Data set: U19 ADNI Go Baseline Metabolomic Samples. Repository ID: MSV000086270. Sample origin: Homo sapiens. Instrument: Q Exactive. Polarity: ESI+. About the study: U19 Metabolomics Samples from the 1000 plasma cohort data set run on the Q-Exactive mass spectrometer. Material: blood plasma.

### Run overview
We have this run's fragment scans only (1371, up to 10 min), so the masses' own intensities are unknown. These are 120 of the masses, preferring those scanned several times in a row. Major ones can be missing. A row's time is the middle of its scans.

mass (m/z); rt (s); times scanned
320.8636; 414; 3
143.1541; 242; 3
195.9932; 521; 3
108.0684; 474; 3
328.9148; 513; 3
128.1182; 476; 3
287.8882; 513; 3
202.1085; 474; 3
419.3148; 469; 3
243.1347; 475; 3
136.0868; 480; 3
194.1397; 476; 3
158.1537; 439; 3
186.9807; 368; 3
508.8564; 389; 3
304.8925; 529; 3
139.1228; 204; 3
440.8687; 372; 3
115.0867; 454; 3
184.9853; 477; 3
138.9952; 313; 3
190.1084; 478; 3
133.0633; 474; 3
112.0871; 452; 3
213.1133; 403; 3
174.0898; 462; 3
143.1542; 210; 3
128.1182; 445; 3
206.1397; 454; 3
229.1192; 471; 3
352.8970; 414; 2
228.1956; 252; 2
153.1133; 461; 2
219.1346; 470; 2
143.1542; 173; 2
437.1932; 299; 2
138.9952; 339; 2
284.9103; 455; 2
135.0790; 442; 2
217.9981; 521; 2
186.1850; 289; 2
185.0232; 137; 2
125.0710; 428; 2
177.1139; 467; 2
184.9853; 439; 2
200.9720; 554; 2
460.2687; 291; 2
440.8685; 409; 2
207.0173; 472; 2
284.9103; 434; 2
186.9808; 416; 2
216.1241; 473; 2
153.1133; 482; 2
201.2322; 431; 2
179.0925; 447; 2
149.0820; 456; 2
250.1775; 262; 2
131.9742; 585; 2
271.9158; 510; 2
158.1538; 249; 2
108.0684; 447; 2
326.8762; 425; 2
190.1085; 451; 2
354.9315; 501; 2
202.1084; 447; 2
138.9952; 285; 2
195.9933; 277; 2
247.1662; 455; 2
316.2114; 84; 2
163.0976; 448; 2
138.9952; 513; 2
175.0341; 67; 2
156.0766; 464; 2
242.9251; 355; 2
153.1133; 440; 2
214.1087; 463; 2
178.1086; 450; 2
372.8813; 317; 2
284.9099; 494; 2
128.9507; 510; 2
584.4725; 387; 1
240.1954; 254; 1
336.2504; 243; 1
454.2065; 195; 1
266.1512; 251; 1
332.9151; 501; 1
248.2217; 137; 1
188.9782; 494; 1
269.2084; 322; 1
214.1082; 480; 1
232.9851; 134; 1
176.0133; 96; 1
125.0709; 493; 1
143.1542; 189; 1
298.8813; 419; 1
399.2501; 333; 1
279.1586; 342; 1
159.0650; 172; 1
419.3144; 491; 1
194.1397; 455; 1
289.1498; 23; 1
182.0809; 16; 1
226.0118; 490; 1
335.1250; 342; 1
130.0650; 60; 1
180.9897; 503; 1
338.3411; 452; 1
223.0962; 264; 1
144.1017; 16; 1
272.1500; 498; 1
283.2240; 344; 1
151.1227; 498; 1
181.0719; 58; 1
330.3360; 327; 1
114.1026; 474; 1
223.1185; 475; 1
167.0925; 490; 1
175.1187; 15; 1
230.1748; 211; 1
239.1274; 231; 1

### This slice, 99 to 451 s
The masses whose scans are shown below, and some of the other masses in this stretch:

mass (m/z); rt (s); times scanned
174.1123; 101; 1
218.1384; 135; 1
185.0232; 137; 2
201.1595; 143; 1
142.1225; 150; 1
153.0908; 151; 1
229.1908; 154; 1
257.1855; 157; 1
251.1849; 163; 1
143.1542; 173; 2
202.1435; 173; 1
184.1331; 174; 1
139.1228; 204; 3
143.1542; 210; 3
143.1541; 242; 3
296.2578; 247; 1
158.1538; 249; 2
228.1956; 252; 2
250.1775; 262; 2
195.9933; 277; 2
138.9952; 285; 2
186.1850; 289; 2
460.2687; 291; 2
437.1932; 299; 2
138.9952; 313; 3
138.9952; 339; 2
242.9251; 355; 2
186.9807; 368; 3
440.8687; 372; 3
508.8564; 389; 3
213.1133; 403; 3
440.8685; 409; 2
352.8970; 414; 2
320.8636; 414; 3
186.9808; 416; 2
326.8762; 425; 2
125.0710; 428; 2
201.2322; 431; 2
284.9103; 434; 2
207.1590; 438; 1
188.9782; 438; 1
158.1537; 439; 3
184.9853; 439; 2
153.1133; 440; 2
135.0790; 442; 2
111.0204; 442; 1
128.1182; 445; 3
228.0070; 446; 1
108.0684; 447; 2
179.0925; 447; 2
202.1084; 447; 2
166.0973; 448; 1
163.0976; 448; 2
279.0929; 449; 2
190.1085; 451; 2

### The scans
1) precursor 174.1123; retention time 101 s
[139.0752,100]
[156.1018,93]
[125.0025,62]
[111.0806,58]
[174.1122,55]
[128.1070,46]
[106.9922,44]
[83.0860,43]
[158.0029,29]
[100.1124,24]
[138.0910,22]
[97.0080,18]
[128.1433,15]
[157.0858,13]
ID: Ion formula C8H16NO3+; adduct and structure open. Confidence 0.93.
Fragment ions: 174.1122 C8H16NO3+ precursor; 157.0858 C8H13O3+ loss of NH3; 156.1018 C8H14NO2+ loss of H2O; 139.0752 C8H11O2+ loss of H2O + NH3; 138.0910 C8H12NO+ loss of 2 H2O; 128.1070 C7H14NO+ loss of CH2O2; 111.0806 C7H11O+ loss of CH5NO2; 100.1124 C6H14N+ loss of C2H2O3; 83.0860 C6H11+ loss of C2H5NO3

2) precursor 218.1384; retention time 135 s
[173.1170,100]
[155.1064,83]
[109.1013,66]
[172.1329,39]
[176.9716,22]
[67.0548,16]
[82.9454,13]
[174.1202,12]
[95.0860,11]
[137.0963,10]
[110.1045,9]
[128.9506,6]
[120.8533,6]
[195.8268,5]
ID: Ion formula C10H20NO4+; adduct and structure open. Confidence 1.00.
Fragment ions: 173.1170 C9H17O3+ loss of CH3NO; 172.1329 C9H18NO2+ loss of CH2O2; 155.1064 C9H15O2+ loss of CH5NO2; 137.0963 C9H13O+; 109.1013 C8H13+; 95.0860 C7H11+; 67.0548 C5H7+

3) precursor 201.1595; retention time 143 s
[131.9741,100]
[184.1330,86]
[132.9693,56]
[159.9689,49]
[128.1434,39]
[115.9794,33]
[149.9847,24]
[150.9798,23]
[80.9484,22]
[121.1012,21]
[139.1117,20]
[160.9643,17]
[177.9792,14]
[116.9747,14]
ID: Tentative composition C10H21N2O2+. Some main peaks are unassigned, so the spectrum may be mixed.

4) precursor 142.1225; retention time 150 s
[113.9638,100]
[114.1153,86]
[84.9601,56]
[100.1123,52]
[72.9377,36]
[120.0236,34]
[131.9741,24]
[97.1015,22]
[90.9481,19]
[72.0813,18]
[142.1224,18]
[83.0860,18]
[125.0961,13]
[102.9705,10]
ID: Ion formula C8H16NO+; adduct and structure open. Possibly formed in the source. Some main peaks are unassigned, so the spectrum may be mixed.

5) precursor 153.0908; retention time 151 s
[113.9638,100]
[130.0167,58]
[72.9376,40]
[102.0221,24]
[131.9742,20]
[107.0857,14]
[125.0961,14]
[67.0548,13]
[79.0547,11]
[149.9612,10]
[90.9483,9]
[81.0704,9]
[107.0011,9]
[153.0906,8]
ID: Ion formula C9H13O2+; adduct and structure open. This scan alone may not settle the call. Some main peaks are unassigned, so the spectrum may be mixed.

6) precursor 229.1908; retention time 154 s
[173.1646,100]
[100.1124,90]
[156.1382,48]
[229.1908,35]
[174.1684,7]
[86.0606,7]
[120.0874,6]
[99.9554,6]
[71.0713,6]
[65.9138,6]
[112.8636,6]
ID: Likely N-[6-(propanoylamino)hexyl]propanamide, CCC(=O)NCCCCCCNC(=O)CC (C12H24N2O2, [M+H]+). Confidence 0.73.
Ranked candidates for C12H24N2O2 [M+H]+: N-[6-(propanoylamino)hexyl]propanamide, CCC(=O)NCCCCCCNC(=O)CC: 0.73; none of these: 0.27
Fragment ions: 229.1908 C12H25N2O2+ precursor; 173.1646 C9H21N2O+ from *NCCCCCCNC(=O)CC; 156.1382 C9H18NO+ from *CCCCCCNC(=O)CC; 100.1124 C6H14N+; 86.0606 C4H8NO+ from *CNC(=O)CC

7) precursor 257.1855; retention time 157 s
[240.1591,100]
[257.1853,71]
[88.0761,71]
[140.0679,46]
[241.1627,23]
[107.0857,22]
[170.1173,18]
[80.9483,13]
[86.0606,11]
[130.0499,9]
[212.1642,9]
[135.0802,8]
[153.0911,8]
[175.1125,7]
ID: Ion formula C13H25N2O3+; adduct and structure open. Confidence 0.91.
Fragment ions: 257.1853 C13H25N2O3+ precursor; 240.1591 C13H22NO3+ loss of NH3; 212.1642 C12H22NO2+ loss of CH3NO; 175.1125 C12H15O+; 170.1173 C9H16NO2+ loss of C4H9NO; 153.0911 C9H13O2+; 135.0802 C9H11O+; 130.0499 C5H8NO3+; 107.0857 C8H11+; 88.0761 C4H10NO+; 86.0606 C4H8NO+

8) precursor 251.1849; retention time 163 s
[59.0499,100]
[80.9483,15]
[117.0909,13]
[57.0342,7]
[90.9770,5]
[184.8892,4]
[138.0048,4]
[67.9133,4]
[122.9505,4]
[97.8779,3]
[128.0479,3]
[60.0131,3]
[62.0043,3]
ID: C12H27O5+; most likely C12H26O5 as [M+H]+. No structure assigned. Confidence 0.96.
Ranked candidates for C12H26O5 [M+H]+: Tetrapropylene glycol, CC(O)COC(C)COC(C)COC(C)CO: 0.52; CC(O)COC(C)COCC(C)OCC(C)O: 0.05; 1-[2-[2-(2-hydroxypropoxy)propoxy]propoxy]propan-2-ol, CC(O)COCC(C)OCC(C)OCC(C)O: 0.05; CC(O)COCC(C)OC(C)COCC(C)O: 0.05; none of these: 0.33
Fragment ions: 117.0909 C6H13O2+; 59.0499 C3H7O+; 57.0342 C3H5O+

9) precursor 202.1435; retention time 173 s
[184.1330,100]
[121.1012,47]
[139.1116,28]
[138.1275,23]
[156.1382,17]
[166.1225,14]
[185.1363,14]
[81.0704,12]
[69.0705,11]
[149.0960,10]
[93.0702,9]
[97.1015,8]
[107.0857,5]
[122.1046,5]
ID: [M+H]+ of C10H19NO3; best candidate, uncertain: 10-amino-10-oxodecanoic acid, NC(=O)CCCCCCCCC(=O)O. Confidence 0.61.
Ranked candidates for C10H19NO3 [M+H]+: 10-amino-10-oxodecanoic acid, NC(=O)CCCCCCCCC(=O)O: 0.61; 8-amino-3,6-dimethyl-8-oxooctanoic acid, CC(CCC(C)CC(=O)O)CC(N)=O: 0.08; none of these: 0.31
Fragment ions: 184.1330 C10H18NO2+ loss of H2O; 166.1225 C10H16NO+ loss of 2 H2O; 156.1382 C9H18NO+ loss of CH2O2; 149.0960 C10H13O+ loss of 2 H2O + NH3; 139.1116 C9H15O+ loss of CH5NO2; 138.1275 C9H16N+ loss of CH2O2 + H2O; 121.1012 C9H13+; 107.0857 C8H11+; 97.1015 C7H13+; 93.0702 C7H9+; 81.0704 C6H9+; 69.0705 C5H9+

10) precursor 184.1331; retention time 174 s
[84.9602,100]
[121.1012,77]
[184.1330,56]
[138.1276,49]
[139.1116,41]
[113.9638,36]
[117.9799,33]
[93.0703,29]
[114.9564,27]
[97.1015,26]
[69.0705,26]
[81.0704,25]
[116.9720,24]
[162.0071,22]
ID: Appears at about the same time as scan 9, and the two masses fit one molecule, C10H19NO3, as [M+H]+ there and [M+H-H2O]+ here. The ion is then C10H18NO2+.
Ranked candidates: 10-amino-10-oxodecanoic acid, NC(=O)CCCCCCCCC(=O)O as [M+H-H2O]+: 0.13; azacycloundecane-2,11-dione, O=C1CCCCCCCCC(=O)N1 as [M+H]+: 0.04; none of these: 0.83
Fragment ions: 184.1330 C10H18NO2+ precursor; 139.1116 C9H15O+ loss of CH3NO; 138.1276 C9H16N+ loss of CH2O2; 121.1012 C9H13+ loss of CH5NO2; 97.1015 C7H13+ loss of C3H5NO2; 93.0703 C7H9+ loss of C3H9NO2; 81.0704 C6H9+; 69.0705 C5H9+

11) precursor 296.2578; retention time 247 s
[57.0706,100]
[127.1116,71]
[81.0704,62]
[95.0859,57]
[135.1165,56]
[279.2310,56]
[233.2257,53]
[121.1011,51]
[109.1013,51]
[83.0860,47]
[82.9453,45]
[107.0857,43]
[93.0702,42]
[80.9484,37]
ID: Ion formula C18H34NO2+; adduct and structure open. Confidence 1.00.
Fragment ions: 279.2310 C18H31O2+ loss of NH3; 233.2257 C17H29+ loss of CH5NO2; 135.1165 C10H15+; 127.1116 C8H15O+; 121.1011 C9H13+; 109.1013 C8H13+; 107.0857 C8H11+; 95.0859 C7H11+; 93.0702 C7H9+; 83.0860 C6H11+; 81.0704 C6H9+; 57.0706 C4H9+

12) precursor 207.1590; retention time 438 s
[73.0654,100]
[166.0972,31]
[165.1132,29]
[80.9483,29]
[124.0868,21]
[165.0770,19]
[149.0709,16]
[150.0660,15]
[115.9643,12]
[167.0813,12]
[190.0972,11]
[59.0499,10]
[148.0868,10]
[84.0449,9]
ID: Tentative composition C10H23O4+.

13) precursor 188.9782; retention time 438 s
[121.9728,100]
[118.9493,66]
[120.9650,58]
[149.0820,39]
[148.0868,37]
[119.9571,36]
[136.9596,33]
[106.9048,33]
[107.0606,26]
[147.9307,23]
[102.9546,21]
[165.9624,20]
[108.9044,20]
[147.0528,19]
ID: Likely inorganic or metal-containing ion. Confidence 0.80.

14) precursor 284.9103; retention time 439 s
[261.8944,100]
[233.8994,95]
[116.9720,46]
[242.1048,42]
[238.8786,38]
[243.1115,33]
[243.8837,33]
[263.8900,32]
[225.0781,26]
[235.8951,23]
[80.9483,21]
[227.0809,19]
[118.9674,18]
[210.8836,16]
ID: Likely inorganic or metal-containing ion. Confidence 0.80.

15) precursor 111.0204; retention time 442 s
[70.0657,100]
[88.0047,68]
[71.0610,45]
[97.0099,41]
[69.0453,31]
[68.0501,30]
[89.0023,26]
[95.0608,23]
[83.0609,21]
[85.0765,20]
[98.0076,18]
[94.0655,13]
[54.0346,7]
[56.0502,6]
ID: Formula: undetermined. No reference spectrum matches.

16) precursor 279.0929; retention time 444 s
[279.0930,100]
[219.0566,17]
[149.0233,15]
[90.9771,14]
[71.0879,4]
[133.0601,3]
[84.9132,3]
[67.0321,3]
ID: Ion formula C18H16OP+; adduct and structure open.

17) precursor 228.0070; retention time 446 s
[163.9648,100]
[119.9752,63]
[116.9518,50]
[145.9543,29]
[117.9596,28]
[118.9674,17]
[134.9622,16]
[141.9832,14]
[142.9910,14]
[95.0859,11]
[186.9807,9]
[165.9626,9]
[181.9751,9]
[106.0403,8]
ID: Likely inorganic or metal-containing ion. Confidence 0.80.

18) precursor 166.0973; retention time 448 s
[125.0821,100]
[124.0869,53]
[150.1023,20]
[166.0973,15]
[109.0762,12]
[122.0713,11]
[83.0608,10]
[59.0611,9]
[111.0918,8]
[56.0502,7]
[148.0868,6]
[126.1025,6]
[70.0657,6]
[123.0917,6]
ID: Ion formula C8H12N3O+; adduct and structure open. This scan alone may not settle the call.

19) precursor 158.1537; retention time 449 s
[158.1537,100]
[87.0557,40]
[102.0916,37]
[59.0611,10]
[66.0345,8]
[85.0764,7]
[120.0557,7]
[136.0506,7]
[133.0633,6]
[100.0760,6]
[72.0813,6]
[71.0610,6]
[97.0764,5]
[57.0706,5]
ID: C9H20NO+; most likely C9H19NO as [M+H]+. No structure assigned.

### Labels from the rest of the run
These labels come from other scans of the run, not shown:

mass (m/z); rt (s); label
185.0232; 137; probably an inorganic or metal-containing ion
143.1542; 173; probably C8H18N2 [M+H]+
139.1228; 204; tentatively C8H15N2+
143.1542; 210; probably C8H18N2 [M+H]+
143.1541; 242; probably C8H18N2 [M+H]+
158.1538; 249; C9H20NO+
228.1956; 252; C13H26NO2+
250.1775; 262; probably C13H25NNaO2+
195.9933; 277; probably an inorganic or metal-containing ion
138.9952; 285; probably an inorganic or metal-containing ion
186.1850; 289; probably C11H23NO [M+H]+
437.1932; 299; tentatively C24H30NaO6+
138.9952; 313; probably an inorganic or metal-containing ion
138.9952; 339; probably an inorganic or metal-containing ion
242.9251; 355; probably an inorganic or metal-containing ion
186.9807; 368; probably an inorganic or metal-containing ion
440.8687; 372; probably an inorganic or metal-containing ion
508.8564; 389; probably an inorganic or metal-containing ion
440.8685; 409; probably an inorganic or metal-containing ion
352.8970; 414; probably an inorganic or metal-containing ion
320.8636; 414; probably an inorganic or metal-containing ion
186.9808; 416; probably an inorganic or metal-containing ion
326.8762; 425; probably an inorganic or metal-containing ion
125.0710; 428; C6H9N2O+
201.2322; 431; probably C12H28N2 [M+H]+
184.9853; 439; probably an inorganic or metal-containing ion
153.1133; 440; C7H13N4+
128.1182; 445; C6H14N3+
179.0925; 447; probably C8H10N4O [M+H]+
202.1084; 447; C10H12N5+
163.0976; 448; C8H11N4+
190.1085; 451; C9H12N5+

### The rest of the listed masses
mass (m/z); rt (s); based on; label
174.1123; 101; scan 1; C8H16NO3+
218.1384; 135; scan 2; C10H20NO4+
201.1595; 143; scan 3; tentatively C10H21N2O2+ (the spectrum may be mixed)
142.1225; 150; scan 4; probably C8H16NO+ (the spectrum may be mixed)
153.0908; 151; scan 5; probably C9H13O2+ (the spectrum may be mixed)
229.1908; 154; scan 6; likely N-[6-(propanoylamino)hexyl]propanamide, C12H24N2O2 [M+H]+
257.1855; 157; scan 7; C13H25N2O3+
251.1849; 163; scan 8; probably C12H26O5 [M+H]+
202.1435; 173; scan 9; tentatively 10-amino-10-oxodecanoic acid, C10H19NO3 [M+H]+
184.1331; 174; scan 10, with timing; probably [M+H-H2O]+ of the molecule that gives 202.1435 (tentatively 10-amino-10-oxodecanoic acid)
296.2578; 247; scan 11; C18H34NO2+
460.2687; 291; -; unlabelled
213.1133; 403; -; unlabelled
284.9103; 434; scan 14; probably an inorganic or metal-containing ion
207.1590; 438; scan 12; tentatively C10H23O4+
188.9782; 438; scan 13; probably an inorganic or metal-containing ion
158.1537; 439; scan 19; probably C9H19NO [M+H]+
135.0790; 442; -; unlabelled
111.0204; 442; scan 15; unlabelled
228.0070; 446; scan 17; probably an inorganic or metal-containing ion
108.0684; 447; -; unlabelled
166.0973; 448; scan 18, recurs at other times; probably C8H12N3O+ (perhaps background, or a peak's tail)
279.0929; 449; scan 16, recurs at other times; probably C18H16OP+ (perhaps background, or a peak's tail)

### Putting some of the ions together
- At 173 s, 2 masses probably come from one molecule, tentatively 10-amino-10-oxodecanoic acid (C10H19NO3): 202.1435 [M+H]+ and 184.1331 [M+H-H2O]+.